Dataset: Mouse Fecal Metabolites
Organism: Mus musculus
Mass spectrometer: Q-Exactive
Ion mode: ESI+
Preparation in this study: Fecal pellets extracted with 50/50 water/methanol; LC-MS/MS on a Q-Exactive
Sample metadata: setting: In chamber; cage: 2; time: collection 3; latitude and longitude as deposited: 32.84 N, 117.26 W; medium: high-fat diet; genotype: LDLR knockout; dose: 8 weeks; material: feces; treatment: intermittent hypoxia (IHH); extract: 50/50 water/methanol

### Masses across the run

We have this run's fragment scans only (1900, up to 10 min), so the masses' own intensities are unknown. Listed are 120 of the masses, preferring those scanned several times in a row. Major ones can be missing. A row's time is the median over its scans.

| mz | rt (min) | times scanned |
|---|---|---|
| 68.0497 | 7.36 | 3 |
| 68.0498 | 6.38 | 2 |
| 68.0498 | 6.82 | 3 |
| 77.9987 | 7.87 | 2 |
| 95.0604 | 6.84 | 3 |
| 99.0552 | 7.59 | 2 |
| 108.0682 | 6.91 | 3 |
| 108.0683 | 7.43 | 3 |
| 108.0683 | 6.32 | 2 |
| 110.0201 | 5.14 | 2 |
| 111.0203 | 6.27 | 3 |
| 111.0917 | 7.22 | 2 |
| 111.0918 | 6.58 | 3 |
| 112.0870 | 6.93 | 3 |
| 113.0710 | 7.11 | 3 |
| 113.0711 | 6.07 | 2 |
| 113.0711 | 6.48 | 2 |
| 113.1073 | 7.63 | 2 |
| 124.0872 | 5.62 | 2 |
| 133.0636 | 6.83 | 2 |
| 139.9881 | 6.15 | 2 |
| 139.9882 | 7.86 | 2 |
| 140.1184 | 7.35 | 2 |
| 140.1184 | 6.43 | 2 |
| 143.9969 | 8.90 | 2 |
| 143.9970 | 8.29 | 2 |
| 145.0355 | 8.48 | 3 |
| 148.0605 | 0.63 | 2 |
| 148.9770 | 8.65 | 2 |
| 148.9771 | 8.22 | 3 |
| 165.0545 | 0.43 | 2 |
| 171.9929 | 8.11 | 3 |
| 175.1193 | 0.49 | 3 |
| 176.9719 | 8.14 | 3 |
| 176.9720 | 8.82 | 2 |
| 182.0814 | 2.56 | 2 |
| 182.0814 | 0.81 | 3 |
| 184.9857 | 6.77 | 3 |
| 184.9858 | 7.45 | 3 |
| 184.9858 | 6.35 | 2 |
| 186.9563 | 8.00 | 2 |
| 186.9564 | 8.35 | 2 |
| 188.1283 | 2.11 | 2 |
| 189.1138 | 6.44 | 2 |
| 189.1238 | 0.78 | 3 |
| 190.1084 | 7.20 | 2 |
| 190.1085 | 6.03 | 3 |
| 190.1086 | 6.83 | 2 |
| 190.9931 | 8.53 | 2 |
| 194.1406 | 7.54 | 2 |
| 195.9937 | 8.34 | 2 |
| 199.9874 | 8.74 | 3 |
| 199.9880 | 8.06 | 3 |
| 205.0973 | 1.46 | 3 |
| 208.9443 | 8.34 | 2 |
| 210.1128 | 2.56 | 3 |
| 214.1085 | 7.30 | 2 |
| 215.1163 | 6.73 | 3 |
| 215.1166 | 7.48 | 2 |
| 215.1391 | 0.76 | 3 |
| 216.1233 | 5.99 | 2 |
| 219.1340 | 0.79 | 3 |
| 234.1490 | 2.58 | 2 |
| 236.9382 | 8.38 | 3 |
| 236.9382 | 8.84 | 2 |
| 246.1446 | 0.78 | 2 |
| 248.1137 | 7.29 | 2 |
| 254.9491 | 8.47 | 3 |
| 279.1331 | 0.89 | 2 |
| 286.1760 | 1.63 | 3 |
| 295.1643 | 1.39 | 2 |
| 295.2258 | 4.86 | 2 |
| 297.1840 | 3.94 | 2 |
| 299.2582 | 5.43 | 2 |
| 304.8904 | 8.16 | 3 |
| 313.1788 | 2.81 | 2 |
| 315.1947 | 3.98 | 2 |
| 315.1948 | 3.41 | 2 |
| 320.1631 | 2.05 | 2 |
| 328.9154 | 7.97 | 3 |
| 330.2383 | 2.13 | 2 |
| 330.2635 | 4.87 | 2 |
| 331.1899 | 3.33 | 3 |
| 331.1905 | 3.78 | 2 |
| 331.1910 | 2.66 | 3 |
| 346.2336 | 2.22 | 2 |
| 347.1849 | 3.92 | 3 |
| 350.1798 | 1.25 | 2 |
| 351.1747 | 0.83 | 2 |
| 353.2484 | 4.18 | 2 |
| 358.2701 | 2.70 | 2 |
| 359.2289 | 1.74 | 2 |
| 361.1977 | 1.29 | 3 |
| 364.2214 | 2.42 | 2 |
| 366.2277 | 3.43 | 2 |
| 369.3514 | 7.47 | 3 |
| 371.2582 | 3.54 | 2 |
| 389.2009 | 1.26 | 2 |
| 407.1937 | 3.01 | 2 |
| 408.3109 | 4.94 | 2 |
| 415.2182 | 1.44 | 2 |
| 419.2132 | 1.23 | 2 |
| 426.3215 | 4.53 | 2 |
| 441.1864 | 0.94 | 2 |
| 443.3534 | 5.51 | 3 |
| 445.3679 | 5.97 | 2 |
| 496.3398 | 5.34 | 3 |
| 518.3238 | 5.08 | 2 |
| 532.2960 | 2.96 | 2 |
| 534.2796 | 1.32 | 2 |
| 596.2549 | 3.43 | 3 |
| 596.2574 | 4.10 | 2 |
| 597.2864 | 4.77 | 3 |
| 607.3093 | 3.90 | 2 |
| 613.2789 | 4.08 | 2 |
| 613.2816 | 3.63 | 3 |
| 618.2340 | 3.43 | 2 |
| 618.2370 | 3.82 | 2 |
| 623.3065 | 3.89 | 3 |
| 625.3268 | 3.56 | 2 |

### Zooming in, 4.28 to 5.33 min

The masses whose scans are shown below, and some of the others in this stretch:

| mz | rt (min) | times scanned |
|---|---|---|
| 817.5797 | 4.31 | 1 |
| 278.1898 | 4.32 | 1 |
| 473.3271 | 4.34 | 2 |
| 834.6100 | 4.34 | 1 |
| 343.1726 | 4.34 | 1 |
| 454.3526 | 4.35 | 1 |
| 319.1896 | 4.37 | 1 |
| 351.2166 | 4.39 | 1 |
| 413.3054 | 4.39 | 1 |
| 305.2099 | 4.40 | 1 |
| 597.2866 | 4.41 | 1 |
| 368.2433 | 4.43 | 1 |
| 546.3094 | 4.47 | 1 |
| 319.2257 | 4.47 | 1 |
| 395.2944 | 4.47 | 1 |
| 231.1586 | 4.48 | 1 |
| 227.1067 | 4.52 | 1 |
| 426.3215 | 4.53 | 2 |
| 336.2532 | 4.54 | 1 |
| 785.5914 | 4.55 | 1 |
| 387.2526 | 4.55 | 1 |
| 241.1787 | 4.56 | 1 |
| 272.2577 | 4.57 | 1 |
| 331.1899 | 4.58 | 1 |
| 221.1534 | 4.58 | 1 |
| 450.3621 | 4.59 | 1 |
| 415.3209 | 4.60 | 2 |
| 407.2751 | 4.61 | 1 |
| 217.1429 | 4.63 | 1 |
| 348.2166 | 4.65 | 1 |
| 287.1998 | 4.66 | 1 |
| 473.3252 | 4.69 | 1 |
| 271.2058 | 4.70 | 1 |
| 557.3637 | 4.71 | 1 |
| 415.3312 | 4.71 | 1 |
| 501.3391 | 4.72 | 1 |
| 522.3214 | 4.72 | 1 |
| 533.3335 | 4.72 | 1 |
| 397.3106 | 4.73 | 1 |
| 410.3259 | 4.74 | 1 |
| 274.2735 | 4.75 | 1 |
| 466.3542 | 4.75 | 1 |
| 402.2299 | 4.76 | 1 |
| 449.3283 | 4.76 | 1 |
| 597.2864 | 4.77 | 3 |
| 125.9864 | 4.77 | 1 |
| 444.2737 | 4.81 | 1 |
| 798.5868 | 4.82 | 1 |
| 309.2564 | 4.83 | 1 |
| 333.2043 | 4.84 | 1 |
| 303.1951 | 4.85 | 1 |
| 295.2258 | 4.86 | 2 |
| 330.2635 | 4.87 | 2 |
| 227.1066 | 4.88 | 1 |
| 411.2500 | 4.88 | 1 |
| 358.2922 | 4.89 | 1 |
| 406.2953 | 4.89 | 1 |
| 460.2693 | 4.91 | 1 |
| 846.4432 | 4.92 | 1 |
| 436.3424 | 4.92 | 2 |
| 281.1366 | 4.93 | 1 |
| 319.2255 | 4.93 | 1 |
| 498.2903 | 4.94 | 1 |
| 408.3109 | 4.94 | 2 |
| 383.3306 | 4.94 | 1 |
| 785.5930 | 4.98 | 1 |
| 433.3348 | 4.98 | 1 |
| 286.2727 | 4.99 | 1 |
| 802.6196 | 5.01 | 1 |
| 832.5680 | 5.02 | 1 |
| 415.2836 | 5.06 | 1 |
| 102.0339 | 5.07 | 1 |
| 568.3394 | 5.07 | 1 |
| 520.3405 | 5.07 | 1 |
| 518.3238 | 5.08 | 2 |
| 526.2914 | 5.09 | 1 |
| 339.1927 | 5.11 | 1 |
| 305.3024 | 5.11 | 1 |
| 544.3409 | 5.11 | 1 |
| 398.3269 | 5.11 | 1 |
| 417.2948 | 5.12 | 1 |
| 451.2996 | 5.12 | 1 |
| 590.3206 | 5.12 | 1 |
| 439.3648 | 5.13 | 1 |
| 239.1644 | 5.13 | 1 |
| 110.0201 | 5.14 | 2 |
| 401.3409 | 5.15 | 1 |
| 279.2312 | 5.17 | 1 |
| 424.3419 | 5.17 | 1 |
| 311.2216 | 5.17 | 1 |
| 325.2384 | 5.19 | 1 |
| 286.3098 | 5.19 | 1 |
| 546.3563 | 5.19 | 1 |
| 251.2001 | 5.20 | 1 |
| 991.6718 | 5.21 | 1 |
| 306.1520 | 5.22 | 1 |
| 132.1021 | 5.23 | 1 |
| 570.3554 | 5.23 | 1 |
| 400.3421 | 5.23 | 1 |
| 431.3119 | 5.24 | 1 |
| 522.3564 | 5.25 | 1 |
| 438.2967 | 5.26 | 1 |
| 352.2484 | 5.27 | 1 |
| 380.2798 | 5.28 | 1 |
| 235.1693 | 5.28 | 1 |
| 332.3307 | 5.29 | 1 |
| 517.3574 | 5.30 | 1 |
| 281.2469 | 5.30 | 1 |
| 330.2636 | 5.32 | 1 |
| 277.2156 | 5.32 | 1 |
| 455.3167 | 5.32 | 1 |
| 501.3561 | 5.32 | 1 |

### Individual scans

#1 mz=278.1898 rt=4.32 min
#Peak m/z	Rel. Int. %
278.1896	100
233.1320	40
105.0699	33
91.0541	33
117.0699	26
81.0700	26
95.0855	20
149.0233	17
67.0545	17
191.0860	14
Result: Composition C20H24N+; not identified further.
Peak assignments: m/z 67.0545 C5H7+; m/z 81.0700 C6H9+; m/z 91.0541 C7H7+; m/z 95.0855 C7H11+; m/z 105.0699 C8H9+; m/z 117.0699 C9H9+; m/z 191.0860 C15H11+; m/z 233.1320 C18H17+; m/z 278.1896 C20H24N+ (precursor)

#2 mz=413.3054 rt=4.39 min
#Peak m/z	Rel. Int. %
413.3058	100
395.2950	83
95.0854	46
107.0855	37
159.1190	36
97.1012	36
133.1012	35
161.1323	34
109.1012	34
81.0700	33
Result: Level 3: related to the [M+H]+ ion of Elemonic acid, CC(C)=CCCC(C(=O)O)C1CCC2(C)C3=C(CCC12C)C1(C)CCC(=O)C(C)(C)C1CC3, with -C3H6 (-42.0470 Da). That gives C27H40O3 ([M+H]+). The formula is firmer than the structure.
Peak assignments: m/z 81.0700 C6H9+; m/z 95.0854 C7H11+; m/z 107.0855 C8H11+; m/z 109.1012 C8H13+; m/z 133.1012 C10H13+; m/z 161.1323 C12H17+; m/z 395.2950 C27H39O2+; m/z 413.3058 C27H41O3+ (precursor)

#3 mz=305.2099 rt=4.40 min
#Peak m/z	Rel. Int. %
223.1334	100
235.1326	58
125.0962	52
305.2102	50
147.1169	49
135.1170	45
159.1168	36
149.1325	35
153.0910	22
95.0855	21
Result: Composition C19H29O3+; not identified further.
Peak assignments: m/z 95.0855 C7H11+; m/z 125.0962 C8H13O+; m/z 135.1170 C10H15+; m/z 147.1169 C11H15+; m/z 149.1325 C11H17+; m/z 153.0910 C9H13O2+; m/z 159.1168 C12H15+; m/z 223.1334 C13H19O3+; m/z 235.1326 C14H19O3+; m/z 305.2102 C19H29O3+ (precursor)

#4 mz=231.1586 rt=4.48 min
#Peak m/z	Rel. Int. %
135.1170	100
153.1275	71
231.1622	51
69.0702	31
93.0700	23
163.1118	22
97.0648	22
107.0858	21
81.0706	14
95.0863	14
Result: Low-mass fragments fit 95.0863 C7H11+, 81.0706 C6H9+, 69.0702 C5H9+.

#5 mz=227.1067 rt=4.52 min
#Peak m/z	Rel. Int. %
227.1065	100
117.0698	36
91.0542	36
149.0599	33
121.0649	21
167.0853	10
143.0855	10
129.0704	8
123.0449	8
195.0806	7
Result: Composition C15H15O2+; not identified further.
Peak assignments: m/z 91.0542 C7H7+; m/z 117.0698 C9H9+; m/z 121.0649 C8H9O+; m/z 123.0449 C7H7O2+; m/z 129.0704 C10H9+; m/z 143.0855 C11H11+; m/z 149.0599 C9H9O2+; m/z 167.0853 C13H11+; m/z 195.0806 C14H11O+; m/z 227.1065 C15H15O2+ (precursor)

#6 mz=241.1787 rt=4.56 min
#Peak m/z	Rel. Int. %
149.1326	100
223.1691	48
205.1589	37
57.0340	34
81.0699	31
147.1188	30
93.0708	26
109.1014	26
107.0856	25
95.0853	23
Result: C14H25O3+; most likely C14H24O3 as [M+H]+. No structure assigned.
Peak assignments: m/z 57.0340 C3H5O+; m/z 81.0699 C6H9+; m/z 93.0708 C7H9+; m/z 95.0853 C7H11+; m/z 107.0856 C8H11+; m/z 109.1014 C8H13+; m/z 149.1326 C11H17+; m/z 205.1589 C14H21O+; m/z 223.1691 C14H23O2+

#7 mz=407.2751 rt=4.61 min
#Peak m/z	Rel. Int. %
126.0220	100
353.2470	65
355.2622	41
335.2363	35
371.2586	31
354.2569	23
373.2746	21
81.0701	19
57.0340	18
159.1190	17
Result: Low-mass fragments fit 81.0701 C6H9+, 57.0340 C3H5O+.

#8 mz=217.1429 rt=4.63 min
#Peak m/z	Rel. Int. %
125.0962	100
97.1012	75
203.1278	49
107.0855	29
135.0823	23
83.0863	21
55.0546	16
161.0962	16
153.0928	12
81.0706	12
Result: Tentatively Dimethyl azelate, COC(=O)CCCCCCCC(=O)OC (C11H20O4, [M+H]+). Class: Fatty Acyls.
Ranked candidates for C11H20O4 [M+H]+: Dimethyl azelate, COC(=O)CCCCCCCC(=O)OC, p=69%; 10-Methoxy-10-oxodecanoic acid, COC(=O)CCCCCCCCC(=O)O, p=4%; none of these, p=27%
Peak assignments: m/z 55.0546 C4H7+; m/z 81.0706 C6H9+; m/z 83.0863 C6H11+; m/z 97.1012 C7H13+; m/z 107.0855 C8H11+; m/z 125.0962 C8H13O+; m/z 203.1278 C10H19O4+

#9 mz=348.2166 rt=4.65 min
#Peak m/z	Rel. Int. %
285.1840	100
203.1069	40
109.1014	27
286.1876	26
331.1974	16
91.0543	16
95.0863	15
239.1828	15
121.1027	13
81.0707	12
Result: C20H30NO4+; most likely C20H26O4 as [M+NH4]+. No structure assigned. Class: Prenol lipids.
Ranked candidates for C20H26O4 [M+NH4]+: CC(C(=O)O)c1ccc2c(c1)CCC1C(C)(C(=O)O)CCCC21C, p=36%; none of these, p=64%
Peak assignments: m/z 81.0707 C6H9+; m/z 91.0543 C7H7+; m/z 95.0863 C7H11+; m/z 109.1014 C8H13+; m/z 203.1069 C13H15O2+; m/z 285.1840 C19H25O2+

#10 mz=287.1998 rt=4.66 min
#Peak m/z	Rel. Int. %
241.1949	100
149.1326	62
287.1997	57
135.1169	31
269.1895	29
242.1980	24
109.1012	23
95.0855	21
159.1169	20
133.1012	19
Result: Composition C19H27O2+; not identified further.
Peak assignments: m/z 95.0855 C7H11+; m/z 109.1012 C8H13+; m/z 133.1012 C10H13+; m/z 135.1169 C10H15+; m/z 149.1326 C11H17+; m/z 159.1169 C12H15+; m/z 241.1949 C18H25+; m/z 269.1895 C19H25O+; m/z 287.1997 C19H27O2+ (precursor)

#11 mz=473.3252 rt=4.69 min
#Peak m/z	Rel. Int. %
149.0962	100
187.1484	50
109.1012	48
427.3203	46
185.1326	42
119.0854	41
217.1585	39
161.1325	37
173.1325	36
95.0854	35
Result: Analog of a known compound (C=C(C)C1CCC2(C(=O)O)CCC3(C)C(CCC4C5(C)CCC(=O)C(C)(C)C5C(O)CC43C)C12); mass difference +1.9793, +O -CH2. So [M+H]+ of C29H44O5. The link is tentative.
Peak assignments: m/z 95.0854 C7H11+; m/z 109.1012 C8H13+; m/z 119.0854 C9H11+; m/z 149.0962 C10H13O+; m/z 161.1325 C12H17+; m/z 173.1325 C13H17+; m/z 185.1326 C14H17+; m/z 187.1484 C14H19+; m/z 217.1585 C15H21O+

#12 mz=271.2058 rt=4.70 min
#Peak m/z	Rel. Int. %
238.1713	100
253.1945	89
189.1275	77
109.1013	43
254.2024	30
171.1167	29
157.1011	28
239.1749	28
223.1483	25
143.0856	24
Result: Composition C19H27O+; not identified further.
Ranked candidates: C=C1CCCC2(C)c3ccc(C(C)CO)cc3CCC12 as [M+H]+ (in silico), p=4%; 18-Norabieta-8,11,13-triene-4,15-diol, CC(C)(O)c1ccc2c(c1)CCC1C(C)(O)CCCC21C as [M+H-H2O]+, p=3%; C=C1CCCC2(C)c3ccc(C(C)(C)O)cc3CCC12 as [M+H]+ (in silico), p=3%; none of these, p=90%
Peak assignments: m/z 109.1013 C8H13+; m/z 143.0856 C11H11+; m/z 157.1011 C12H13+; m/z 171.1167 C13H15+; m/z 189.1275 C13H17O+; m/z 223.1483 C17H19+; m/z 238.1713 C18H22+•; m/z 253.1945 C19H25+; m/z 254.2024 C19H26+•

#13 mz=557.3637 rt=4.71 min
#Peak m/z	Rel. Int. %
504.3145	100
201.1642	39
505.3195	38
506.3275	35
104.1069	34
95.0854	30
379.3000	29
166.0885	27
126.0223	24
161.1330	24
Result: C29H53N2O6S+; most likely C29H49NO6S as [M+NH4]+. No structure assigned.
Peak assignments: m/z 95.0854 C7H11+; m/z 104.1069 C5H14NO+; m/z 126.0223 C2H8NO3S+; m/z 161.1330 C12H17+; m/z 201.1642 C15H21+; m/z 504.3145 C29H46NO4S+

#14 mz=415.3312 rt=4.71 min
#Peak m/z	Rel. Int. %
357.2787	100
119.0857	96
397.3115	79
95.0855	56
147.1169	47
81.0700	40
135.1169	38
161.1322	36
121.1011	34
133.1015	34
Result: Low-mass fragments fit 161.1322 C12H17+, 147.1169 C11H15+, 135.1169 C10H15+, 133.1015 C10H13+, 121.1011 C9H13+, 119.0857 C9H11+, 95.0855 C7H11+, 81.0700 C6H9+.

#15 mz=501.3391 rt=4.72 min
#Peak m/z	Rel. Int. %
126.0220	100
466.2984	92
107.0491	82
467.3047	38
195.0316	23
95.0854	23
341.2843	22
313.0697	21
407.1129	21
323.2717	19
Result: Taurolithocholic acid, CC(CCC(=O)NCCS(=O)(=O)O)C1CCC2C3CCC4CC(O)CCC4(C)C3CCC12C or a close isomer (C26H45NO5S, [M+NH4]+).
Ranked candidates for C26H45NO5S [M+NH4]+: Taurolithocholic acid, CC(CCC(=O)NCCS(=O)(=O)O)C1CCC2C3CCC4CC(O)CCC4(C)C3CCC12C, p=22%; CC(CCC(=O)NCCS(=O)(=O)O)C1CCC2C3CCC4CC(O)CCC4(C)C3CC(C)C12, p=4%; none of these, p=74%
Peak assignments: m/z 95.0854 C7H11+; m/z 107.0491 C7H7O+; m/z 126.0220 C2H8NO3S+; m/z 323.2717 C24H35+; m/z 341.2843 C24H37O+; m/z 466.2984 C26H44NO4S+; m/z 467.3047 C26H45NO4S+•

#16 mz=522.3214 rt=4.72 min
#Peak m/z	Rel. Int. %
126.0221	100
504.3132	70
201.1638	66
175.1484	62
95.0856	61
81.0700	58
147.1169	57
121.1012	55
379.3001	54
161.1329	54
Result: Ion formula probably C29H48NO5S+.
Peak assignments: m/z 81.0700 C6H9+; m/z 95.0856 C7H11+; m/z 121.1012 C9H13+; m/z 126.0221 C2H8NO3S+; m/z 147.1169 C11H15+; m/z 161.1329 C12H17+; m/z 175.1484 C13H19+; m/z 201.1638 C15H21+; m/z 379.3001 C27H39O+; m/z 504.3132 C29H46NO4S+

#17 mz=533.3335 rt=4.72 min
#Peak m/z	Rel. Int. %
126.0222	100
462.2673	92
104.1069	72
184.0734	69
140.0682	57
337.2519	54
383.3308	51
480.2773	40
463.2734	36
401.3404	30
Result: Low-mass fragments fit 104.1069 C5H14NO+. Commonly read as 104.1069 (choline), though other structures fit.

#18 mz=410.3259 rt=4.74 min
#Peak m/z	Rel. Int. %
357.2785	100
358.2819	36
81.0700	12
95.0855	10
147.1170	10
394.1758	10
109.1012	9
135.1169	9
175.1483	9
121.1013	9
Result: C24H44NO4+; most likely C24H40O4 as [M+NH4]+. No structure assigned. Class: Steroids and steroid derivatives.
Ranked candidates for C24H40O4 [M+NH4]+: Deoxycholic acid, CC(CCC(=O)O)C1CCC2C3CCC4CC(O)CCC4(C)C3CC(O)C12C, p=20%; Hyodeoxycholic acid, CC(CCC(=O)O)C1CCC2C3CC(O)C4CC(O)CCC4(C)C3CCC12C, p=15%; ChenoDeoxyCholic acid, CC(CCC(=O)O)C1CCC2C3C(O)CC4CC(O)CCC4(C)C3CCC12C, p=11%; CC(CCC(=O)O)C1CCC2C3CCC4CC(O)CCC4(C)C3C(O)CC12C, p=7%; 1beta,3alpha-Dihydroxy-5beta-cholan-24-oic Acid, CC(CCC(=O)O)C1CCC2C3CCC4CC(O)CC(O)C4(C)C3CCC12C, p=4%; none of these, p=43%
Peak assignments: m/z 81.0700 C6H9+; m/z 95.0855 C7H11+; m/z 109.1012 C8H13+; m/z 121.1013 C9H13+; m/z 135.1169 C10H15+; m/z 147.1170 C11H15+; m/z 175.1483 C13H19+; m/z 357.2785 C24H37O2+

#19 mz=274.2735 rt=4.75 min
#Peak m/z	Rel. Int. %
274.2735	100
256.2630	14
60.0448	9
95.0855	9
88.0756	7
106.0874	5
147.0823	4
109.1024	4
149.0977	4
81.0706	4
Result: Composition C16H36NO2+; not identified further.
Ranked candidates: Lauryldiethanolamine, CCCCCCCCCCCCN(CCO)CCO as [M+H]+, p=38%; Palmitic acid, CCCCCCCCCCCCCCCC(=O)O as [M+NH4]+, p=5%; none of these, p=57%
Peak assignments: m/z 60.0448 C2H6NO+; m/z 81.0706 C6H9+; m/z 88.0756 C4H10NO+; m/z 95.0855 C7H11+; m/z 256.2630 C16H34NO+; m/z 274.2735 C16H36NO2+ (precursor)

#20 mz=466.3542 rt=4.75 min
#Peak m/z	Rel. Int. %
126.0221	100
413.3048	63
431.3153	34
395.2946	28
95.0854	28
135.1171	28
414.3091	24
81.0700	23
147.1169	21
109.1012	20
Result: C27H48NO5+; most likely C27H44O5 as [M+NH4]+. No structure assigned.
Ranked candidates for C27H44O5 [M+NH4]+: CC(=CCCC(C)C1CCC2C3C(O)CC4CC(O)CCC4(C)C3CC(O)C12C)C(=O)O, p=14%; CC(CCC(O)C(C)C(=O)O)C1CCC2C3C(O)C=C4CC(O)CCC4(C)C3CCC12C, p=7%; none of these, p=79%
Peak assignments: m/z 81.0700 C6H9+; m/z 95.0854 C7H11+; m/z 109.1012 C8H13+; m/z 135.1171 C10H15+; m/z 147.1169 C11H15+; m/z 395.2946 C27H39O2+; m/z 413.3048 C27H41O3+; m/z 431.3153 C27H43O4+

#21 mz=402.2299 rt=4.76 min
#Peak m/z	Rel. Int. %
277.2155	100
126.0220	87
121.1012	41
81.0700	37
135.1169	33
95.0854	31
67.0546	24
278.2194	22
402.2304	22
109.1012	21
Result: Tentatively the lipid FA 18:3;O amide of taurine (C20H35NO5S, [M+H]+).
Peak assignments: m/z 67.0546 C5H7+; m/z 81.0700 C6H9+; m/z 95.0854 C7H11+; m/z 109.1012 C8H13+; m/z 121.1012 C9H13+; m/z 126.0220 C2H8NO3S+; m/z 135.1169 C10H15+; m/z 277.2155 C18H29O2+; m/z 402.2304 C20H36NO5S+ (precursor)

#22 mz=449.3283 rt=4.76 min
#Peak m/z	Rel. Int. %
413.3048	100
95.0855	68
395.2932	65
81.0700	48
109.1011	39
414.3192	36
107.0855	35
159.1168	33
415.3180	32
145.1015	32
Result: Comes out with scan 20, and together they fit one molecule, C27H44O5, as [M+NH4]+ there and [M+H]+ here. The ion is then C27H45O5+.
Peak assignments: m/z 81.0700 C6H9+; m/z 95.0855 C7H11+; m/z 107.0855 C8H11+; m/z 109.1011 C8H13+; m/z 145.1015 C11H13+; m/z 159.1168 C12H15+; m/z 395.2932 C27H39O2+; m/z 413.3048 C27H41O3+

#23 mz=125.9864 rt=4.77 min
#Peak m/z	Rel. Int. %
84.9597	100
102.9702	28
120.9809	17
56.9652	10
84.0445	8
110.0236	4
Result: Reads as calcium adduct ion (CaC3H4NO2+).

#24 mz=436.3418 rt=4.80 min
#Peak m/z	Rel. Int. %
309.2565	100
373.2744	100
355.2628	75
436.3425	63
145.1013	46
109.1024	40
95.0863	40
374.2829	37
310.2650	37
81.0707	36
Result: C26H46NO4+; most likely C26H42O4 as [M+NH4]+. No structure assigned.
Ranked candidates for C26H42O4 [M+NH4]+: CCOC(=O)CCC(C)C1CCC2C3CCC4CC(O)CCC4(C)C3CC(=O)C12C (in silico), p=13%; COC(=O)CCC(C)C1CCC2C3CCC4CC(OC)CCC4(C)C3CC(=O)C12C, p=6%; none of these, p=81%
Peak assignments: m/z 81.0707 C6H9+; m/z 95.0863 C7H11+; m/z 145.1013 C11H13+; m/z 309.2565 C23H33+; m/z 310.2650 C23H34+•; m/z 355.2628 C24H35O2+; m/z 373.2744 C24H37O3+; m/z 374.2829 C24H38O3+•; m/z 436.3425 C26H46NO4+ (precursor)

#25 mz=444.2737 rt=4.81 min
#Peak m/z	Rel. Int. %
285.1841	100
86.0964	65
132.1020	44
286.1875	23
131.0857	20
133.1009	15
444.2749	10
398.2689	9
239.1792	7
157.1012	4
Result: C26H38NO5+; most likely C26H37NO5 as [M+H]+. No structure assigned.
Ranked candidates for C26H37NO5 [M+H]+: CCC(C)C(NC(=O)C(C)c1ccc2c(c1)CCC1C(C)(C(=O)O)CCCC21C)C(=O)O (in silico), p=10%; none of these, p=90%
Peak assignments: m/z 86.0964 C5H12N+; m/z 131.0857 C10H11+; m/z 132.1020 C6H14NO2+; m/z 133.1009 C10H13+; m/z 157.1012 C12H13+; m/z 239.1792 C18H23+; m/z 285.1841 C19H25O2+; m/z 398.2689 C25H36NO3+; m/z 444.2749 C26H38NO5+ (precursor)

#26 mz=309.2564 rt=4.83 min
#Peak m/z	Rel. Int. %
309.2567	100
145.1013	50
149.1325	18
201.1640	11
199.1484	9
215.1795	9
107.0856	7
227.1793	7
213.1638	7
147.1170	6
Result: Composition C23H33+; not identified further. Possibly formed in the source.
Peak assignments: m/z 107.0856 C8H11+; m/z 145.1013 C11H13+; m/z 147.1170 C11H15+; m/z 149.1325 C11H17+; m/z 199.1484 C15H19+; m/z 201.1640 C15H21+; m/z 213.1638 C16H21+; m/z 215.1795 C16H23+; m/z 227.1793 C17H23+; m/z 309.2567 C23H33+ (precursor)

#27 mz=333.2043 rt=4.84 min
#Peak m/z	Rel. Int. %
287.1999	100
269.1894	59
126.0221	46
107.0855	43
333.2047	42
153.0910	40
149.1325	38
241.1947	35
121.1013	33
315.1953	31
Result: Ion formula probably C20H29O4+.
Peak assignments: m/z 107.0855 C8H11+; m/z 121.1013 C9H13+; m/z 149.1325 C11H17+; m/z 153.0910 C9H13O2+; m/z 241.1947 C18H25+; m/z 269.1894 C19H25O+; m/z 287.1999 C19H27O2+; m/z 315.1953 C20H27O3+; m/z 333.2047 C20H29O4+ (precursor)

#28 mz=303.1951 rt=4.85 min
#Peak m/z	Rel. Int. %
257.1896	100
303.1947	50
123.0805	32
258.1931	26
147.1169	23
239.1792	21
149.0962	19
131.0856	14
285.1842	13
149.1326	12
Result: C19H27O3+; most likely C19H26O3 as [M+H]+. No structure assigned.
Ranked candidates for C19H26O3 [M+H]+: CC12CCCC3(OC1=O)C2CCC12CC(=O)C(CCC13C)C2, p=13%; CC12CCCC3(COC1=O)C1CCC4CC1(CCC23)CC4=O, p=11%; none of these, p=76%
Peak assignments: m/z 123.0805 C8H11O+; m/z 131.0856 C10H11+; m/z 147.1169 C11H15+; m/z 149.0962 C10H13O+; m/z 149.1326 C11H17+; m/z 239.1792 C18H23+; m/z 257.1896 C18H25O+; m/z 285.1842 C19H25O2+; m/z 303.1947 C19H27O3+ (precursor)

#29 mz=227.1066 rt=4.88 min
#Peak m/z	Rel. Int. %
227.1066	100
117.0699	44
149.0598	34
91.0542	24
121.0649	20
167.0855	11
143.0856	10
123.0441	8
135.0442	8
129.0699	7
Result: Tentatively Pinosylvin methyl ether, COc1cc(O)cc(C=Cc2ccccc2)c1 (C15H14O2, [M+H]+).
Ranked candidates for C15H14O2 [M+H]+: Pinosylvin methyl ether, COc1cc(O)cc(C=Cc2ccccc2)c1, p=65%; C=C1C(OC)=CC(=O)C1C=Cc1ccccc1, p=4%; 5-methoxy-2-[(E)-2-phenylethenyl]phenol, COc1ccc(C=Cc2ccccc2)c(O)c1, p=3%; none of these, p=28%
Peak assignments: m/z 91.0542 C7H7+; m/z 117.0699 C9H9+; m/z 121.0649 C8H9O+; m/z 123.0441 C7H7O2+; m/z 129.0699 C10H9+; m/z 135.0442 C8H7O2+; m/z 143.0856 C11H11+; m/z 149.0598 C9H9O2+; m/z 167.0855 C13H11+; m/z 227.1066 C15H15O2+ (precursor)

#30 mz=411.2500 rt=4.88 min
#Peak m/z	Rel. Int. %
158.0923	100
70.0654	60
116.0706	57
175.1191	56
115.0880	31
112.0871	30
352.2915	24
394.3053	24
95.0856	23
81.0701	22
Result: Low-mass fragments fit 158.0923 C6H12N3O2+, 116.0706 C5H10NO2+, 95.0856 C7H11+, 81.0701 C6H9+, 70.0654 C4H8N+. Commonly read as 70.0654 (proline immonium), though other structures fit.

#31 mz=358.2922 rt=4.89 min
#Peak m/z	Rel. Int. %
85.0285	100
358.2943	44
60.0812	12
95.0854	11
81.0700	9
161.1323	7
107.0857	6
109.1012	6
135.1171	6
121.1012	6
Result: Composition C20H40NO4+; not identified further. Class: Fatty Acyls.
Peak assignments: m/z 60.0812 C3H10N+; m/z 81.0700 C6H9+; m/z 85.0285 C4H5O2+; m/z 95.0854 C7H11+; m/z 107.0857 C8H11+; m/z 109.1012 C8H13+; m/z 121.1012 C9H13+; m/z 135.1171 C10H15+; m/z 161.1323 C12H17+; m/z 358.2943 C20H40NO4+ (precursor)

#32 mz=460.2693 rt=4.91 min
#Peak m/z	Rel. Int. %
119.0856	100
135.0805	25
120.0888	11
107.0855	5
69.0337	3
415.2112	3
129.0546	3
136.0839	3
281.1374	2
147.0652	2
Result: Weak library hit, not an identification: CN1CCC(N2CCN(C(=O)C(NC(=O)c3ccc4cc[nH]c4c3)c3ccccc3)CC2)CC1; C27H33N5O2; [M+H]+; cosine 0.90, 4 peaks. Low-mass fragments fit 119.0856 C9H11+.

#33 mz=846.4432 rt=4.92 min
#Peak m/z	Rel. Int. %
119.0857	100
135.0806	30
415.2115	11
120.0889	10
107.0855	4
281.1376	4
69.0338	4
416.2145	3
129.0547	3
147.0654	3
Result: Low-mass fragments fit 135.0806 C9H11O+, 119.0857 C9H11+.

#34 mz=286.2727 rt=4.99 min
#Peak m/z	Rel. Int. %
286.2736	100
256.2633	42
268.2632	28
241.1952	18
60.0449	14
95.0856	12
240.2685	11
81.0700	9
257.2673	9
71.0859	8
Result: C17H36NO2+; most likely C17H35NO2 as [M+H]+. No structure assigned.
Peak assignments: m/z 60.0449 C2H6NO+; m/z 71.0859 C5H11+; m/z 81.0700 C6H9+; m/z 95.0856 C7H11+; m/z 240.2685 C16H34N+; m/z 256.2633 C16H34NO+; m/z 268.2632 C17H34NO+; m/z 286.2736 C17H36NO2+ (precursor)

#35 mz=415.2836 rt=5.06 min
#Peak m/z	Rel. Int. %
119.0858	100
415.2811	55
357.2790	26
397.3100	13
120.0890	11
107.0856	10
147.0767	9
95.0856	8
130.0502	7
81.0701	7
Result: Tentatively Deoxycholic acid, CC(CCC(=O)O)C1CCC2C3CCC4CC(O)CCC4(C)C3CC(O)C12C (C24H40O4, [M+Na]+).
Ranked candidates for C24H40O4 [M+Na]+: Deoxycholic acid, CC(CCC(=O)O)C1CCC2C3CCC4CC(O)CCC4(C)C3CC(O)C12C, p=63%; none of these, p=37%
Peak assignments: m/z 81.0701 C6H9+; m/z 95.0856 C7H11+; m/z 107.0856 C8H11+; m/z 119.0858 C9H11+; m/z 357.2790 C24H37O2+; m/z 415.2811 C24H40NaO4+ (precursor)

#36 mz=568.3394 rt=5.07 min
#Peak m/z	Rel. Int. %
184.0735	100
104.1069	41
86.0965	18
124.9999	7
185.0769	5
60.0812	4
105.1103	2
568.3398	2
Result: Lipid: LPC 22:6 (C30H50NO7P, [M+H]+).
Peak assignments: m/z 60.0812 C3H10N+; m/z 86.0965 C5H12N+; m/z 104.1069 C5H14NO+; m/z 124.9999 C2H6O4P+; m/z 184.0735 C5H15NO4P+; m/z 568.3398 C30H51NO7P+ (precursor)

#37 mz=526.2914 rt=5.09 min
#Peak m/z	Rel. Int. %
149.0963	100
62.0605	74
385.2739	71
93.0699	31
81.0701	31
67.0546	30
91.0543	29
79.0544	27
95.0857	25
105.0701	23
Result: Composition C27H45NO7P+; not identified further.
Peak assignments: m/z 62.0605 C2H8NO+; m/z 67.0546 C5H7+; m/z 79.0544 C6H7+; m/z 81.0701 C6H9+; m/z 91.0543 C7H7+; m/z 93.0699 C7H9+; m/z 95.0857 C7H11+; m/z 105.0701 C8H9+; m/z 149.0963 C10H13O+; m/z 385.2739 C25H37O3+

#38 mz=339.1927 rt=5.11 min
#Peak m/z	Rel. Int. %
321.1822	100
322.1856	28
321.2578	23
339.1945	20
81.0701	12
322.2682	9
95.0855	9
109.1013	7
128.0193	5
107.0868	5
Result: Composition C20H28NaO3+; not identified further. Another ion of the same compound would help confirm this.
Peak assignments: m/z 81.0701 C6H9+; m/z 95.0855 C7H11+; m/z 109.1013 C8H13+; m/z 321.1822 C20H26NaO2+; m/z 339.1945 C20H28NaO3+ (precursor)

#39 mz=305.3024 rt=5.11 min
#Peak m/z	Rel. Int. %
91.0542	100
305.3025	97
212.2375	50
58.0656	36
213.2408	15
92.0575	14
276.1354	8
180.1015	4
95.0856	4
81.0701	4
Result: Likely Benzododecinium, CCCCCCCCCCCC[N+](C)(C)Cc1ccccc1 or a close isomer (C21H38N, [M]+). The selected precursor is its M+1 isotope peak.

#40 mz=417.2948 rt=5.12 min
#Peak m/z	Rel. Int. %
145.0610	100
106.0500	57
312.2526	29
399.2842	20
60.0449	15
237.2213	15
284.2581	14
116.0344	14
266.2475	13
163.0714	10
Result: C21H41N2O6+; most likely C21H40N2O6 as [M+H]+. No structure assigned. Class: Carboxylic acids and derivatives.
Ranked candidates for C21H40N2O6 [M+H]+: CCCCCCCCCCCCCC(O)CC(=O)NCC(=O)NC(CO)C(=O)O (in silico), p=15%; CC(C)CCCCCCCCCCC(O)CC(=O)NCC(=O)NC(CO)C(=O)O (in silico), p=6%; none of these, p=79%
Peak assignments: m/z 60.0449 C2H6NO+; m/z 106.0500 C3H8NO3+; m/z 116.0344 C4H6NO3+; m/z 145.0610 C5H9N2O3+; m/z 163.0714 C5H11N2O4+; m/z 237.2213 C16H29O+; m/z 266.2475 C17H32NO+; m/z 284.2581 C17H34NO2+; m/z 312.2526 C18H34NO3+; m/z 399.2842 C21H39N2O5+

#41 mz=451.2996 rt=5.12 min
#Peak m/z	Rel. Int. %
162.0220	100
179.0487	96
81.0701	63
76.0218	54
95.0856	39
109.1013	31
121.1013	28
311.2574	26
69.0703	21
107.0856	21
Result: C25H43N2O3S+; most likely C25H42N2O3S as [M+H]+. No structure assigned.
Ranked candidates for C25H42N2O3S [M+H]+: S-[(2E,6E,10E)-geranylgeranyl]-cysteinylglycine, CC(C)=CCCC(C)=CCCC(C)=CCCC(C)=CCSCC(N)C(=O)NCC(=O)O, p=47%; none of these, p=53%
Peak assignments: m/z 69.0703 C5H9+; m/z 76.0218 C2H6NS+; m/z 81.0701 C6H9+; m/z 95.0856 C7H11+; m/z 107.0856 C8H11+; m/z 109.1013 C8H13+; m/z 121.1013 C9H13+; m/z 162.0220 C5H8NO3S+; m/z 311.2574 C19H35O3+

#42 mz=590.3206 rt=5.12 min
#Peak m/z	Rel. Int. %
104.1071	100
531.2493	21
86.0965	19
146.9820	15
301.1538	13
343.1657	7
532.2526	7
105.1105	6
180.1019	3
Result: Appears at about the same time as scan 36, and the two masses fit one molecule, C30H50NO7P, as [M+H]+ there and [M+Na]+ here. Tentatively the lipid LPC 22:6 (C30H50NO7P, [M+Na]+).
Peak assignments: m/z 86.0965 C5H12N+; m/z 104.1071 C5H14NO+; m/z 146.9820 C2H5NaO4P+; m/z 301.1538 C13H27NaO4P+; m/z 531.2493 C27H41NaO7P+

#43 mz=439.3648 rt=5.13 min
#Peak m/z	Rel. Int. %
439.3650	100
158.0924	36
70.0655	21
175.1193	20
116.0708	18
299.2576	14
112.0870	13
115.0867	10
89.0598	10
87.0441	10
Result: C24H46N4O3, [M+H]+: FA 18:1 amide of arginine or an isomer (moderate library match).
Peak assignments: m/z 70.0655 C4H8N+; m/z 87.0441 C4H7O2+; m/z 112.0870 C5H10N3+; m/z 115.0867 C5H11N2O+; m/z 116.0708 C5H10NO2+; m/z 158.0924 C6H12N3O2+; m/z 175.1193 C6H15N4O2+; m/z 299.2576 C18H35O3+; m/z 439.3650 C24H47N4O3+ (precursor)

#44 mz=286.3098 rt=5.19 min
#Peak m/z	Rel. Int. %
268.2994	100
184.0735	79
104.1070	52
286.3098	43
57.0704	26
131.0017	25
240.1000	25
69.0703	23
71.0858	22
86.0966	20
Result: Neutral losses: H2O to 268.2994. Low-mass fragments fit 104.1070 C5H14NO+, 86.0966 C5H12N+, 71.0858 C5H11+, 69.0703 C5H9+, 57.0704 C4H9+. Commonly read as 104.1070 (choline), though other structures fit.

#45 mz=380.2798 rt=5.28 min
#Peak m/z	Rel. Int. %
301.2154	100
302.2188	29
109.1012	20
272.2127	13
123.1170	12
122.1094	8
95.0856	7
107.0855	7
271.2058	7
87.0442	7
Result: Ion formula probably C22H38NO4+.
Peak assignments: m/z 87.0442 C4H7O2+; m/z 95.0856 C7H11+; m/z 107.0855 C8H11+; m/z 109.1012 C8H13+; m/z 123.1170 C9H15+; m/z 271.2058 C19H27O+; m/z 272.2127 C19H28O+•; m/z 301.2154 C20H29O2+

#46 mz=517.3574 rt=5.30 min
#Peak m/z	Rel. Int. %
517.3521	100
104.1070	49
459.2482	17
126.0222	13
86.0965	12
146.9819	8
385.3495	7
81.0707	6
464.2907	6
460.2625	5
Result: Low-mass fragments fit 104.1070 C5H14NO+, 86.0965 C5H12N+, 81.0707 C6H9+. Commonly read as 104.1070 (choline), though other structures fit.

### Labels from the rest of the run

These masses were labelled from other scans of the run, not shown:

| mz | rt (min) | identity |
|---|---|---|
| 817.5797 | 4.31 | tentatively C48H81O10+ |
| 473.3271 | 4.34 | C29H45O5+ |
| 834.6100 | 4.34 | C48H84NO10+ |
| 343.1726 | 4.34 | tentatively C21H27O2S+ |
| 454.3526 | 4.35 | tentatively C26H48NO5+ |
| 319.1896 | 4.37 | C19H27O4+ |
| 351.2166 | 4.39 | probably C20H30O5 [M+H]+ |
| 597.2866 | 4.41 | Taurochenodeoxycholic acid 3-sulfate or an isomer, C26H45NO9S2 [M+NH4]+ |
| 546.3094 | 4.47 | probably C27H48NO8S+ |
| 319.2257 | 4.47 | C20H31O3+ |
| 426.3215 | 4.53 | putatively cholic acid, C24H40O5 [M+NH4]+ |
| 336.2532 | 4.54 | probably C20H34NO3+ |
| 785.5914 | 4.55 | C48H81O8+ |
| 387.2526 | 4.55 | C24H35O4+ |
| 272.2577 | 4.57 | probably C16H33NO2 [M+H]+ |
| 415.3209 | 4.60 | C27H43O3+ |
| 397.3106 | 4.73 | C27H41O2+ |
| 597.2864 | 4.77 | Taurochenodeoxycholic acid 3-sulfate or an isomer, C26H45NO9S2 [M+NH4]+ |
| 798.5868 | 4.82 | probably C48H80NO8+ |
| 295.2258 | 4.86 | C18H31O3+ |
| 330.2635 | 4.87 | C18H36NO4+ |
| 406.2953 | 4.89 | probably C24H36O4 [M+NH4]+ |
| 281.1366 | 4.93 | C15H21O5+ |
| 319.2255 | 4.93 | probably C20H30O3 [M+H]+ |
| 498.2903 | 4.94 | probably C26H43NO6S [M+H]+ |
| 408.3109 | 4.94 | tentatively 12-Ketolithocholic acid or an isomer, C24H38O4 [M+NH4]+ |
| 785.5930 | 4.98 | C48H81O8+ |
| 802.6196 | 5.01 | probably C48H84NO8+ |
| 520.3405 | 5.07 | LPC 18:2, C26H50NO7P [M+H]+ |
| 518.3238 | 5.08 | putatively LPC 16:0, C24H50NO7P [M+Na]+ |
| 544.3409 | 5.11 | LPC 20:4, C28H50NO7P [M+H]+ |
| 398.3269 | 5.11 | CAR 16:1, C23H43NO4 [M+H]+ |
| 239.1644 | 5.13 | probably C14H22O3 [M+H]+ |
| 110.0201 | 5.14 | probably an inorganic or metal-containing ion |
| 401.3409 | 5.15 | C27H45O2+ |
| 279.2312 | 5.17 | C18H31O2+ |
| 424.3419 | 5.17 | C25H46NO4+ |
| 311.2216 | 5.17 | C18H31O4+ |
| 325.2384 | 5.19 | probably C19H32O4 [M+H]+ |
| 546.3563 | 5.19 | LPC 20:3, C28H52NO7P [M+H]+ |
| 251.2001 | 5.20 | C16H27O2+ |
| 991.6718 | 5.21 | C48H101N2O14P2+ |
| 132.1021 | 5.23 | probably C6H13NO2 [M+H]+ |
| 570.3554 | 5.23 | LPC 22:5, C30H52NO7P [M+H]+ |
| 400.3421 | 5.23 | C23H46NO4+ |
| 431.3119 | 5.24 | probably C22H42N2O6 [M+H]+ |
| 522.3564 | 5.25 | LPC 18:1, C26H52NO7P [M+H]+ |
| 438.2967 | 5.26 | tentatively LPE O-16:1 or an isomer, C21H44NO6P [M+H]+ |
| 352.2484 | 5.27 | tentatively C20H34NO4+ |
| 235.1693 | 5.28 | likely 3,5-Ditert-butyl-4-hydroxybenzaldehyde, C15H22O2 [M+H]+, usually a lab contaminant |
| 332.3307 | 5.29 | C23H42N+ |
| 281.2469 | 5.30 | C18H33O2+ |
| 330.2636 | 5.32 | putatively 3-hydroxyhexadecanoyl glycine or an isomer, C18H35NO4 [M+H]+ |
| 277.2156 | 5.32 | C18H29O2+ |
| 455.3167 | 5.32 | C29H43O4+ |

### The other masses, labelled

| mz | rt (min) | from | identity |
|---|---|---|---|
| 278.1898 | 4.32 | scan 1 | C20H24N+ |
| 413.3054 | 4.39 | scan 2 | probably C27H40O3 [M+H]+ |
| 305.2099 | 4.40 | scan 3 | C19H29O3+ |
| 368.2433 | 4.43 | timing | probably [M+NH4]+ of the molecule that gives 351.2166 (C20H30O5) |
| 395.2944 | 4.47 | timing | probably [M+H-H2O]+ of the molecule that gives 413.3054 (C27H40O3) |
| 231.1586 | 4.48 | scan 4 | not assigned |
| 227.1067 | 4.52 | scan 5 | C15H15O2+ |
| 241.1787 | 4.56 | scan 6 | probably C14H24O3 [M+H]+ |
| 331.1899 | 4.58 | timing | probably [M+H]+ of the molecule that gives 348.2166 (C20H26O4) |
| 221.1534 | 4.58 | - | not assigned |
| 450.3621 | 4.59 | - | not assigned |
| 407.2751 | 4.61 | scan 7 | not assigned |
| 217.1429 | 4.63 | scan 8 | tentatively Dimethyl azelate, C11H20O4 [M+H]+ |
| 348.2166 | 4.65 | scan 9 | probably C20H26O4 [M+NH4]+ |
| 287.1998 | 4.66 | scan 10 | C19H27O2+ |
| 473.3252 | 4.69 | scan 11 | probably C29H44O5 [M+H]+ |
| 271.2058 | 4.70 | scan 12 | C19H27O+ |
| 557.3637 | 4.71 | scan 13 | probably C29H49NO6S [M+NH4]+ |
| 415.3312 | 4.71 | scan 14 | not assigned |
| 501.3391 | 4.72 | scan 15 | Taurolithocholic acid or an isomer, C26H45NO5S [M+NH4]+ |
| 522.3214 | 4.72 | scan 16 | tentatively C29H48NO5S+ |
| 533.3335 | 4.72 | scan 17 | not assigned |
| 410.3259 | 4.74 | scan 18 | probably C24H40O4 [M+NH4]+ |
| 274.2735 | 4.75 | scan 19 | C16H36NO2+ |
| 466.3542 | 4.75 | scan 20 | probably C27H44O5 [M+NH4]+ |
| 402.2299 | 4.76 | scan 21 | tentatively FA 18:3;O amide of taurine, C20H35NO5S [M+H]+ |
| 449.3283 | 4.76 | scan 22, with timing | probably [M+H]+ of the molecule that gives 466.3542 (C27H44O5) |
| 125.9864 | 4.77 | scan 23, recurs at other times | probably a calcium adduct ion (perhaps background, or a peak's tail) |
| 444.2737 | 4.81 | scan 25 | probably C26H37NO5 [M+H]+ |
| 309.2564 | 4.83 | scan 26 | probably C23H33+ |
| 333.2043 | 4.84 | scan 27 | tentatively C20H29O4+ |
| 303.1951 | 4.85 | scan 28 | probably C19H26O3 [M+H]+ |
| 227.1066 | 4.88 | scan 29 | tentatively Pinosylvin methyl ether, C15H14O2 [M+H]+ |
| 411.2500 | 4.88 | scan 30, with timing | probably [M+Na]+ of the molecule that gives 406.2953 (C24H36O4) |
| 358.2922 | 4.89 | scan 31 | C20H40NO4+ |
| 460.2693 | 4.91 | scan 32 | not assigned |
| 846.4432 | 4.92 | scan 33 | not assigned |
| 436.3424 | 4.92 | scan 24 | probably C26H42O4 [M+NH4]+ |
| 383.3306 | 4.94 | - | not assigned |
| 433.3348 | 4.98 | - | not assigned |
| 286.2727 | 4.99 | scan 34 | probably C17H35NO2 [M+H]+ |
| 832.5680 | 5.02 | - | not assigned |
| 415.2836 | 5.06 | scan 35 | tentatively Deoxycholic acid, C24H40O4 [M+Na]+ |
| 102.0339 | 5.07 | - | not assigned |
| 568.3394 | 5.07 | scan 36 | LPC 22:6, C30H50NO7P [M+H]+ |
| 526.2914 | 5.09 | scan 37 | C27H45NO7P+ |
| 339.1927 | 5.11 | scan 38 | probably C20H28NaO3+ |
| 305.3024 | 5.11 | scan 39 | perhaps an isotope peak of C21H38N+ |
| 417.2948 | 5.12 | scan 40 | probably C21H40N2O6 [M+H]+ |
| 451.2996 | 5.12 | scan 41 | probably C25H42N2O3S [M+H]+ |
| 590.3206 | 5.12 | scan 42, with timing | probably [M+Na]+ of the molecule that gives 568.3394 (LPC 22:6) |
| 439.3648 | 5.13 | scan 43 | tentatively FA 18:1 amide of arginine or an isomer, C24H46N4O3 [M+H]+ |
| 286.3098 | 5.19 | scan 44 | not assigned |
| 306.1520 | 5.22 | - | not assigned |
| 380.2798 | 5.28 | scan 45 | tentatively C22H38NO4+ |
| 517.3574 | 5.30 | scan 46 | not assigned |
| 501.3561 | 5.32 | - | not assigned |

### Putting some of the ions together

- At 4.39 min, 2 masses probably come from one molecule, C20H30O5: 351.2166 [M+H]+ and 368.2433 [M+NH4]+.
- At 4.39 min, 2 masses probably come from one molecule, C27H40O3: 413.3054 [M+H]+ and 395.2944 [M+H-H2O]+.
- At 4.65 min, 2 masses probably come from one molecule, C20H26O4: 348.2166 [M+NH4]+ and 331.1899 [M+H]+.
- At 4.75 min, 2 masses probably come from one molecule, C27H44O5: 466.3542 [M+NH4]+ and 449.3283 [M+H]+.
- At 4.89 min, 2 masses probably come from one molecule, C24H36O4: 406.2953 [M+NH4]+ and 411.2500 [M+Na]+.
- At 5.07 min, 2 masses probably come from one molecule, LPC 22:6 (C30H50NO7P): 568.3394 [M+H]+ and 590.3206 [M+Na]+.